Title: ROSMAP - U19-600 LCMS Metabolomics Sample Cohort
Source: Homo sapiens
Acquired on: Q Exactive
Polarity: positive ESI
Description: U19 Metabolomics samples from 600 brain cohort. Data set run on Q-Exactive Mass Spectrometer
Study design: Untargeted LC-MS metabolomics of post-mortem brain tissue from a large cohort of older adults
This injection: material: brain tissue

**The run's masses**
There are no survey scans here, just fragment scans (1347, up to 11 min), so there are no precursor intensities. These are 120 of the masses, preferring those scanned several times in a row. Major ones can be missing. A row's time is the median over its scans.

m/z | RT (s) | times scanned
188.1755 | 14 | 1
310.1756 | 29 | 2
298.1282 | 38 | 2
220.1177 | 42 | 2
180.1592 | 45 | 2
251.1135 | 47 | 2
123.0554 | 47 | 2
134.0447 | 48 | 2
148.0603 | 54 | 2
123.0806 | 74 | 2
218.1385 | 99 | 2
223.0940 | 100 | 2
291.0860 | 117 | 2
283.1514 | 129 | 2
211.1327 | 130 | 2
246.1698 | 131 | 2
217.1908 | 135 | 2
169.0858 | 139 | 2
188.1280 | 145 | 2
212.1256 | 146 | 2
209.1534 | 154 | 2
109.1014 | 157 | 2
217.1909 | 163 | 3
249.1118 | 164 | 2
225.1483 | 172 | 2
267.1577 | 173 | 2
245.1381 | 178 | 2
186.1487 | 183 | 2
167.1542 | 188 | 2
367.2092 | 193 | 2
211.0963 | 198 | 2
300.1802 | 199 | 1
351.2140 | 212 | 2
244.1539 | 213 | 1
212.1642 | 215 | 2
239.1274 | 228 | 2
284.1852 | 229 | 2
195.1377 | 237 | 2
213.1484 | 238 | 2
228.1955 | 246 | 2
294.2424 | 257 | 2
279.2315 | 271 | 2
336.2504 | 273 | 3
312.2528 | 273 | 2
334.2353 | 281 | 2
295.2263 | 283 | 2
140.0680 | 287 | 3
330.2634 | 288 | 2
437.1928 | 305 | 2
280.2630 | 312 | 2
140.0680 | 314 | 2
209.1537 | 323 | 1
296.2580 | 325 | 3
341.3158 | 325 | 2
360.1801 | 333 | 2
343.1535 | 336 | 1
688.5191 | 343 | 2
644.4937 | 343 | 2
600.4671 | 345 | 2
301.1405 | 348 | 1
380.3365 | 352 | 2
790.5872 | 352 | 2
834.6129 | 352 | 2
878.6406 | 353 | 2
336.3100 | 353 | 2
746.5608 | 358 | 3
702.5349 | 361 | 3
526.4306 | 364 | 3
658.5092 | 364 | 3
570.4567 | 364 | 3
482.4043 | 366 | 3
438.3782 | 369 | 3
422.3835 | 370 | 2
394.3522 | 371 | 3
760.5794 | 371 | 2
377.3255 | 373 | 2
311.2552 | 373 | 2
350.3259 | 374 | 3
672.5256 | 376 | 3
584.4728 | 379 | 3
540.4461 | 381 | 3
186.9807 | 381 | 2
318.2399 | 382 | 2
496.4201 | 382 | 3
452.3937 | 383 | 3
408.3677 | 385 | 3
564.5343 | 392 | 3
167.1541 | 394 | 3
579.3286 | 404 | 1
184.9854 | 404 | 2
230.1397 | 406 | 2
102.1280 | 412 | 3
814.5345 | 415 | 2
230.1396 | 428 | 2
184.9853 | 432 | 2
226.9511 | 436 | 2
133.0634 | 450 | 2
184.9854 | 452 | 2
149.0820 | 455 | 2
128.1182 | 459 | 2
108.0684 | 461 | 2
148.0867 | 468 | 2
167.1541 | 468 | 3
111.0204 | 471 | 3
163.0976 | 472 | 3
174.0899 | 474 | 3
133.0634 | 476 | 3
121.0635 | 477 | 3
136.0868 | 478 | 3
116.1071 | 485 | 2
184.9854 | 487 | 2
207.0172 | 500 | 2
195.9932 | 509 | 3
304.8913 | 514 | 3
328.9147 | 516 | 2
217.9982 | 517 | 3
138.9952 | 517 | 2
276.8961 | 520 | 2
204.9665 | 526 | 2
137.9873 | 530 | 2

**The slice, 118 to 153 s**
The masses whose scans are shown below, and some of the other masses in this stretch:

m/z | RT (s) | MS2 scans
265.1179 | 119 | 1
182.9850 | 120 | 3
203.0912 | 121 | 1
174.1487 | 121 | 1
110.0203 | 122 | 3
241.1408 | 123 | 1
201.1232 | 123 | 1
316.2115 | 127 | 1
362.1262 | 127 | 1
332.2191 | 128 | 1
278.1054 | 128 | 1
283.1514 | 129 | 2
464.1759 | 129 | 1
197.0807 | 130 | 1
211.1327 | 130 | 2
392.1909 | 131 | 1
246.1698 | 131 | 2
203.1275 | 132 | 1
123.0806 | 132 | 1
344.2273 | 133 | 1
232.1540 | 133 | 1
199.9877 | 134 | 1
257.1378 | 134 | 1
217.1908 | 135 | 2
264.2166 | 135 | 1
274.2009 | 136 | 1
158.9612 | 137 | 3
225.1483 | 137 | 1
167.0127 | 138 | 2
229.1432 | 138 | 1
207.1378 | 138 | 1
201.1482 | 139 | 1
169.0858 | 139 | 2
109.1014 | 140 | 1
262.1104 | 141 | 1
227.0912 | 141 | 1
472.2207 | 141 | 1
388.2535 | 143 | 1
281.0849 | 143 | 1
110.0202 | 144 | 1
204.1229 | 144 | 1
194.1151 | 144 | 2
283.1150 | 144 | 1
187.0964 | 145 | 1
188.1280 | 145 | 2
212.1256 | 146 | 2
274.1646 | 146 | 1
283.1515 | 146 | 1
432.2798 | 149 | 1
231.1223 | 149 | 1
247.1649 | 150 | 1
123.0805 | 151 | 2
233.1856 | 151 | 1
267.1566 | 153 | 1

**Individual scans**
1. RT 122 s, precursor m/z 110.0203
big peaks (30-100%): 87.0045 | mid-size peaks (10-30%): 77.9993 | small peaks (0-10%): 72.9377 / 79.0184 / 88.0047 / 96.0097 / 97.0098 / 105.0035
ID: Reads as inorganic or metal-containing ion. A better scan would help confirm this.

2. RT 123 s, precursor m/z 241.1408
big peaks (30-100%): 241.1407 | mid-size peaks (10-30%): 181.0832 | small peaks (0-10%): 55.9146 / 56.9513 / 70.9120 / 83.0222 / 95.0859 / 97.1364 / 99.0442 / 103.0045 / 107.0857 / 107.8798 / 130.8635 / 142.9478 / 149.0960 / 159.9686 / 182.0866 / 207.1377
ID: Unassigned.

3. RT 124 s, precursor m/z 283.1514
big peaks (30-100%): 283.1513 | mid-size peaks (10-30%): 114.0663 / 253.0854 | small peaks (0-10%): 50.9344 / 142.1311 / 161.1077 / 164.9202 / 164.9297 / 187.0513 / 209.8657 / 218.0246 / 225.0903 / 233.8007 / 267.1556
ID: Ion formula probably C13H24NaO5+. A better scan would help confirm this.

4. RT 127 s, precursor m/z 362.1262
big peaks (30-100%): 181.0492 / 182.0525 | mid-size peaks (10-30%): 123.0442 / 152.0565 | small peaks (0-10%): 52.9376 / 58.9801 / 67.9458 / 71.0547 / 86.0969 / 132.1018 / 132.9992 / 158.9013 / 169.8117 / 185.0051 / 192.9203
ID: By mass alone: 132.1018 C6H14NO2+, 123.0442 C7H7O2+, 86.0969 C5H12N+.

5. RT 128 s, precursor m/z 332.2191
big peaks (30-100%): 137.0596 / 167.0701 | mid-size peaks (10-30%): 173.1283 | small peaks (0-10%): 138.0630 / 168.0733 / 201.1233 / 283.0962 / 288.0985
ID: Likely formula C15H29N3O5 ([M+H]+, ion C15H30N3O5+).
Structure candidates for C15H29N3O5 [M+H]+, most likely first:
- Thr-Val-Leu, CC(C)CC(NC(=O)C(NC(=O)C(N)C(C)O)C(C)C)C(=O)O 0.16
- Thr-Val-Ile, CCC(C)C(NC(=O)C(NC(=O)C(N)C(C)O)C(C)C)C(=O)O 0.09
- other 0.75
Peak formulas, by exact mass:
- 137.0596 = C8H9O2+
- 167.0701 = C9H11O3+
- 173.1283 = C8H17N2O2+
- 201.1233 = C9H17N2O3+

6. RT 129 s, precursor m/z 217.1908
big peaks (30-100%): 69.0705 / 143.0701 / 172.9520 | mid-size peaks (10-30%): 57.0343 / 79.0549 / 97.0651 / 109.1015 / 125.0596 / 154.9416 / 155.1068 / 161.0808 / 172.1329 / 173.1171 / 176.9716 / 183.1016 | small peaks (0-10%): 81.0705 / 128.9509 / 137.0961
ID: Ion formula probably C11H25N2O2+. This ion alone may not settle the call. Some main peaks are unassigned, so the spectrum may be mixed.

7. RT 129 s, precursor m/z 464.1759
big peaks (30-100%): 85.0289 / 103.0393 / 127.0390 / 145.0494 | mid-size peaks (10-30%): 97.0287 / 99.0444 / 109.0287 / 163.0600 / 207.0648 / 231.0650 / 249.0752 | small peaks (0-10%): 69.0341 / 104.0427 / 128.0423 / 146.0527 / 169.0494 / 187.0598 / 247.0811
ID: Tentatively COc1cc(OC2OC(COC(=O)CC(C)(O)CC(=O)O)C(O)C(O)C2O)ccc1O or a related isomer (C19H26O12, [M+NH4]+).
Structure candidates for C19H26O12 [M+NH4]+, most likely first:
- COc1cc(OC2OC(COC(=O)CC(C)(O)CC(=O)O)C(O)C(O)C2O)ccc1O 0.28
- other 0.72
Peak formulas, by exact mass:
- 69.0341 = C4H5O+
- 85.0289 = C4H5O2+
- 97.0287 = C5H5O2+
- 99.0444 = C5H7O2+
- 103.0393 = C4H7O3+
- 109.0287 = C6H5O2+
- 127.0390 = C6H7O3+
- 145.0494 = C6H9O4+
- 163.0600 = C6H11O5+
- 169.0494 = C8H9O4+
- 187.0598 = C8H11O5+
- 207.0648 = C11H11O4+
- 231.0650 = C13H11O4+
- 247.0811 = C10H15O7+
- 249.0752 = C13H13O5+

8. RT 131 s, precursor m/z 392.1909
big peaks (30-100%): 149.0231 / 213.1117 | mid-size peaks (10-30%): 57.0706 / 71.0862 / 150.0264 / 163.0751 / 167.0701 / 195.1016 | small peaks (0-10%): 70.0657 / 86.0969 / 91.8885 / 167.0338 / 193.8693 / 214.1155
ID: Tentatively Dihydrosyringin, COc1cc(CCCO)cc(OC)c1OC1OC(CO)C(O)C(O)C1O or a related isomer (C17H26O9, [M+NH4]+).
Structure candidates for C17H26O9 [M+NH4]+, most likely first:
- Dihydrosyringin, COc1cc(CCCO)cc(OC)c1OC1OC(CO)C(O)C(O)C1O 0.34
- other 0.66
Peak formulas, by exact mass:
- 57.0706 = C4H9+
- 71.0862 = C5H11+
- 149.0231 = C8H5O3+
- 163.0751 = C10H11O2+
- 167.0338 = C8H7O4+
- 167.0701 = C9H11O3+
- 195.1016 = C11H15O3+
- 213.1117 = C11H17O4+

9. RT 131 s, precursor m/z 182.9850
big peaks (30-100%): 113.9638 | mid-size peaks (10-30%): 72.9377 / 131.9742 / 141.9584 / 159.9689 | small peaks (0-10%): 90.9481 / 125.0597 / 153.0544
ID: Reads as inorganic or metal-containing ion.

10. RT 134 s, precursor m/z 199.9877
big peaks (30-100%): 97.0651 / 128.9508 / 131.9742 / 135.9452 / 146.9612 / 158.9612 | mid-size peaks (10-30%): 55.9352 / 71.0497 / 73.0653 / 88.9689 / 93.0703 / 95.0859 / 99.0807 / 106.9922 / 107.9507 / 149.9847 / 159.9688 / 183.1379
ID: Reads as inorganic or metal-containing ion.

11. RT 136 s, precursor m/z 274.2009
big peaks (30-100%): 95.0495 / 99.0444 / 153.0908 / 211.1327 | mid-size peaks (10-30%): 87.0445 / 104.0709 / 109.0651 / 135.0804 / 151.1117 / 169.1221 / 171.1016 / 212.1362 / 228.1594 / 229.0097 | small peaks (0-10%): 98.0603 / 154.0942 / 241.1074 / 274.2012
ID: Ion formula probably C14H28NO4+.
Peak formulas, by exact mass:
- 87.0445 = C4H7O2+
- 95.0495 = C6H7O+
- 99.0444 = C5H7O2+
- 109.0651 = C7H9O+
- 135.0804 = C9H11O+
- 169.1221 = C10H17O2+
- 171.1016 = C9H15O3+
- 211.1327 = C12H19O3+
- 228.1594 = C12H22NO3+ (loss of C2H6O)
- 274.2012 = C14H28NO4+ (precursor)

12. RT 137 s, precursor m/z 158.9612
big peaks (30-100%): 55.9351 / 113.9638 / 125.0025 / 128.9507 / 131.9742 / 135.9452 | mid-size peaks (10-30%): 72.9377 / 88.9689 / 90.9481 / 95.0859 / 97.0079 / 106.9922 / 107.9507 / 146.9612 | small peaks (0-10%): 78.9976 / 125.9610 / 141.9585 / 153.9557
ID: Reads as inorganic or metal-containing ion.

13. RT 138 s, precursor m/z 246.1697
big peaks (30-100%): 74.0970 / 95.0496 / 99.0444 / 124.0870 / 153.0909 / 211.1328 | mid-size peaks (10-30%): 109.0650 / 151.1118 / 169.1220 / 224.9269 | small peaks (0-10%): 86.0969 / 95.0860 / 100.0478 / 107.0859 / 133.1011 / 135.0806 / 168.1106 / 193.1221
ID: Ion formula probably C12H24NO4+.
Peak formulas, by exact mass:
- 74.0970 = C4H12N+
- 86.0969 = C5H12N+
- 95.0496 = C6H7O+
- 95.0860 = C7H11+
- 99.0444 = C5H7O2+
- 107.0859 = C8H11+
- 109.0650 = C7H9O+
- 133.1011 = C10H13+
- 135.0806 = C9H11O+
- 151.1118 = C10H15O+
- 153.0909 = C9H13O2+
- 169.1220 = C10H17O2+ (loss of C2H7NO2)
- 193.1221 = C12H17O2+ (loss of 2 H2O + NH3)
- 211.1328 = C12H19O3+ (loss of H2O + NH3)

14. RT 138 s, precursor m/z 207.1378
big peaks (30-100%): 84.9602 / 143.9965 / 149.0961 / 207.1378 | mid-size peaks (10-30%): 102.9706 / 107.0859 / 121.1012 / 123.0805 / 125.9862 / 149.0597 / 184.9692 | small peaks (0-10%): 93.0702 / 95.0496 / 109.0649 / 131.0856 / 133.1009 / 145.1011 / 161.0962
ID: Ion formula C13H19O2+; adduct and structure open. Some main peaks are unassigned, so the spectrum may be mixed.

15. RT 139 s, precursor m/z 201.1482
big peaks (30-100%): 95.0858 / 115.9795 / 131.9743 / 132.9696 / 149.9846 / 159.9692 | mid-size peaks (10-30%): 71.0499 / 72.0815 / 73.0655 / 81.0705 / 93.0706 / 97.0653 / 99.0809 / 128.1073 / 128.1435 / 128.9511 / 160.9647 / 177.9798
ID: Likely formula C11H20O3 ([M+H]+, ion C11H21O3+). Some main peaks are unassigned, so the spectrum may be mixed.

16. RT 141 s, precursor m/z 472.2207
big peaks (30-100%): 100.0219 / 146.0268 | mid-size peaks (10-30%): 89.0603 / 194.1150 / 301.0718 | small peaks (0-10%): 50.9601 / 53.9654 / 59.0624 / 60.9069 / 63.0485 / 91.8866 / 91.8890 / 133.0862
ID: By mass alone: 133.0862 C6H13O3+, 89.0603 C4H9O2+. Formula candidates: C19H38NO10S+ 0.12.

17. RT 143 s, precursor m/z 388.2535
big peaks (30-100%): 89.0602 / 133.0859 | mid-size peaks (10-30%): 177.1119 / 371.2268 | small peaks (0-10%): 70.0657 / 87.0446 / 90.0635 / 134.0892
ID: Likely Octaethylene glycol, OCCOCCOCCOCCOCCOCCOCCOCCO (C16H34O9, [M+NH4]+).
Structure candidates for C16H34O9 [M+NH4]+, most likely first:
- Octaethylene glycol, OCCOCCOCCOCCOCCOCCOCCOCCO 0.89
- other 0.11
Peak formulas, by exact mass:
- 87.0446 = C4H7O2+
- 89.0602 = C4H9O2+ from *CCOCCO
- 133.0859 = C6H13O3+ from *CCOCCOCCO
- 177.1119 = C8H17O4+ from *CCOCCOCCOCCO

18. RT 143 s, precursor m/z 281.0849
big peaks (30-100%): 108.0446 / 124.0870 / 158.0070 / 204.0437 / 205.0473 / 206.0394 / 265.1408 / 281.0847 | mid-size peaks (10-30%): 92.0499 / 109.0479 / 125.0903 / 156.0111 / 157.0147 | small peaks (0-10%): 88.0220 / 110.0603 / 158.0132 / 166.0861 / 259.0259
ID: By mass alone: 124.0870 C6H10N3+.

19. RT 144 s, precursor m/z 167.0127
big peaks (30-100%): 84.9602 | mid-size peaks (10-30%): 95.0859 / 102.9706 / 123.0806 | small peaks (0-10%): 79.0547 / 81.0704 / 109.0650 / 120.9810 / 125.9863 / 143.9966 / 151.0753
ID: Reads as calcium adduct ion (CaC5H7N2O2+). A better scan would help confirm this.

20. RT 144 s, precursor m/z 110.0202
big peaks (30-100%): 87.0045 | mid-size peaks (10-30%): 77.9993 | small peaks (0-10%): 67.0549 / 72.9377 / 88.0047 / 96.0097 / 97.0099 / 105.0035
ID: Reads as inorganic or metal-containing ion. A better scan would help confirm this.

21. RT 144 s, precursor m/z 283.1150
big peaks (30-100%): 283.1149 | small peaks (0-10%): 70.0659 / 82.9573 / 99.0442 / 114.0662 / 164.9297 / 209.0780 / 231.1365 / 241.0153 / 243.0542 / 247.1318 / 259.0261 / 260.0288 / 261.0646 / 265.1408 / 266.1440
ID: Ion formula C12H20NaO6+; adduct and structure open. This ion alone may not settle the call.

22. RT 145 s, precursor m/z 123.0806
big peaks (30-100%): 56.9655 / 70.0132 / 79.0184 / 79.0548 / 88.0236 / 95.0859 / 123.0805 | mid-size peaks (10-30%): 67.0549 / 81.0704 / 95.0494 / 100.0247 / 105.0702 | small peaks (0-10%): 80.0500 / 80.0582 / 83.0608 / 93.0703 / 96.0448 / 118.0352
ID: Likely formula C8H10O ([M+H]+, ion C8H11O+).
Peak formulas, by exact mass:
- 67.0549 = C5H7+ (loss of C3H4O)
- 79.0184 = C5H3O+ (loss of C3H8)
- 79.0548 = C6H7+ (loss of C2H4O)
- 81.0704 = C6H9+ (loss of C2H2O)
- 93.0703 = C7H9+ (loss of CH2O)
- 95.0494 = C6H7O+ (loss of C2H4)
- 95.0859 = C7H11+ (loss of CO)
- 105.0702 = C8H9+ (loss of H2O)
- 123.0805 = C8H11O+ (precursor)

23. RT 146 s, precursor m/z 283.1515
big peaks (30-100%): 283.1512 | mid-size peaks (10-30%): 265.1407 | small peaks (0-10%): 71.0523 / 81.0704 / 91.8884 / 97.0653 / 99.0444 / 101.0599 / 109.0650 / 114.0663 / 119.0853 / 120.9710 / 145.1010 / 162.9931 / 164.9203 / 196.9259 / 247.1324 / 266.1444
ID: Losses from the precursor: H2O to 265.1407. By mass alone: 145.1010 C11H13+, 119.0853 C9H11+, 114.0663 C4H8N3O+, 101.0599 C5H9O2+, 99.0444 C5H7O2+, 97.0653 C6H9O+, 81.0704 C6H9+. Formula candidates: C11H19N6O3+ 0.49.

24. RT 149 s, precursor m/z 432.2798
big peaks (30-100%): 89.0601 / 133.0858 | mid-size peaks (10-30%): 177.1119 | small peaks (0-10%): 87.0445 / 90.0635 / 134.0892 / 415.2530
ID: Likely Nonaethylene glycol, OCCOCCOCCOCCOCCOCCOCCOCCOCCO (C18H38O10, [M+NH4]+).
Structure candidates for C18H38O10 [M+NH4]+, most likely first:
- Nonaethylene glycol, OCCOCCOCCOCCOCCOCCOCCOCCOCCO 0.88
- other 0.12
Peak formulas, by exact mass:
- 87.0445 = C4H7O2+
- 89.0601 = C4H9O2+ from *CCOCCO
- 133.0858 = C6H13O3+ from *CCOCCOCCO
- 177.1119 = C8H17O4+ from *CCOCCOCCOCCO

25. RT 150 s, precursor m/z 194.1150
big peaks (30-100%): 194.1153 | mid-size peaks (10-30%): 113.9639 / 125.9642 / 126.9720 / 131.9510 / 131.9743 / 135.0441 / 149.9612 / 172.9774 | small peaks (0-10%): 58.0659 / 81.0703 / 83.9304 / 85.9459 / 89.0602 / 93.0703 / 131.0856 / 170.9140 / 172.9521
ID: Reads as inorganic or metal-containing ion. A better scan would help confirm this.

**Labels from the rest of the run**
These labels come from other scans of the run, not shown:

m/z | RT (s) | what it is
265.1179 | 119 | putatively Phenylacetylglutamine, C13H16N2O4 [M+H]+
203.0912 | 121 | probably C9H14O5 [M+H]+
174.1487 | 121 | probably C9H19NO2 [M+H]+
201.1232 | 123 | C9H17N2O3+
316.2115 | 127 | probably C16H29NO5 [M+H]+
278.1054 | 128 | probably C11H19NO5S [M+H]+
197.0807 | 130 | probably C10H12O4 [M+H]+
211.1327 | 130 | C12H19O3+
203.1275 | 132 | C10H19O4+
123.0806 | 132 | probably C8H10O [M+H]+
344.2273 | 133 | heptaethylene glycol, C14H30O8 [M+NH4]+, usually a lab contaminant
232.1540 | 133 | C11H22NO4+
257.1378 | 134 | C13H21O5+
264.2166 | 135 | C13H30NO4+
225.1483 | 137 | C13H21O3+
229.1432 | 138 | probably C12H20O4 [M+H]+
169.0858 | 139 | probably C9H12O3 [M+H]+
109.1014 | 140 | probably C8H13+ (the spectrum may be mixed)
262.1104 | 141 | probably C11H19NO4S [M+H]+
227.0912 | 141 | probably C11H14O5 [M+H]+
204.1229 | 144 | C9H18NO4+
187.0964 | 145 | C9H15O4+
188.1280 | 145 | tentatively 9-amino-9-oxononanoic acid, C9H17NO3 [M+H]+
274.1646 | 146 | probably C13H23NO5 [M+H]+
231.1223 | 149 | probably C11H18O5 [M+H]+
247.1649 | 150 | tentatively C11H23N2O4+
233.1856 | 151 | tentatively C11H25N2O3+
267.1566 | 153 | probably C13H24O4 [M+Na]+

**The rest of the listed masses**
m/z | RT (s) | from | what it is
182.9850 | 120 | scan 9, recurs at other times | probably an inorganic or metal-containing ion (perhaps background, or a peak's tail)
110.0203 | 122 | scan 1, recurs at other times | probably an inorganic or metal-containing ion (perhaps background, or a peak's tail)
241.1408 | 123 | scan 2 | not assigned
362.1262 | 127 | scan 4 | not assigned
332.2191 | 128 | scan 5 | probably C15H29N3O5 [M+H]+
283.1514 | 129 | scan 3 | tentatively C13H24NaO5+
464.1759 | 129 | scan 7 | tentatively COc1cc(OC2OC(COC(=O)CC(C)(O)CC(=O)O)C(O)C(O)C2O)ccc1O or an isomer, C19H26O12 [M+NH4]+
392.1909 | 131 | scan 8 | tentatively Dihydrosyringin or an isomer, C17H26O9 [M+NH4]+
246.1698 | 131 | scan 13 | tentatively C12H24NO4+
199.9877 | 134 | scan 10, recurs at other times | probably an inorganic or metal-containing ion (perhaps background, or a peak's tail)
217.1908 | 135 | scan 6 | tentatively C11H25N2O2+ (the spectrum may be mixed)
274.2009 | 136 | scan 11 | tentatively C14H28NO4+
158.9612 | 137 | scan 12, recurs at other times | probably an inorganic or metal-containing ion (perhaps background, or a peak's tail)
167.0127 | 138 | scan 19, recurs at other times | probably a calcium adduct ion (perhaps background, or a peak's tail)
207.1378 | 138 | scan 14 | probably C13H19O2+ (the spectrum may be mixed)
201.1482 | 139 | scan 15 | probably C11H20O3 [M+H]+ (the spectrum may be mixed)
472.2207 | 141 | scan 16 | not assigned
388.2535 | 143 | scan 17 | likely Octaethylene glycol, C16H34O9 [M+NH4]+, usually a lab contaminant
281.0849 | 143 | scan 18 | not assigned
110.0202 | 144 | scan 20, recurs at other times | probably an inorganic or metal-containing ion (perhaps background, or a peak's tail)
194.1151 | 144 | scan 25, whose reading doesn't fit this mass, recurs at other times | not assigned (perhaps background, or a peak's tail)
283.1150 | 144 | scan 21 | probably C12H20NaO6+
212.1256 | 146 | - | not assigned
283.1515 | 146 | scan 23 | not assigned
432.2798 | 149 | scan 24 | likely Nonaethylene glycol, C18H38O10 [M+NH4]+, usually a lab contaminant
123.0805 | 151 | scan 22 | probably C8H10O [M+H]+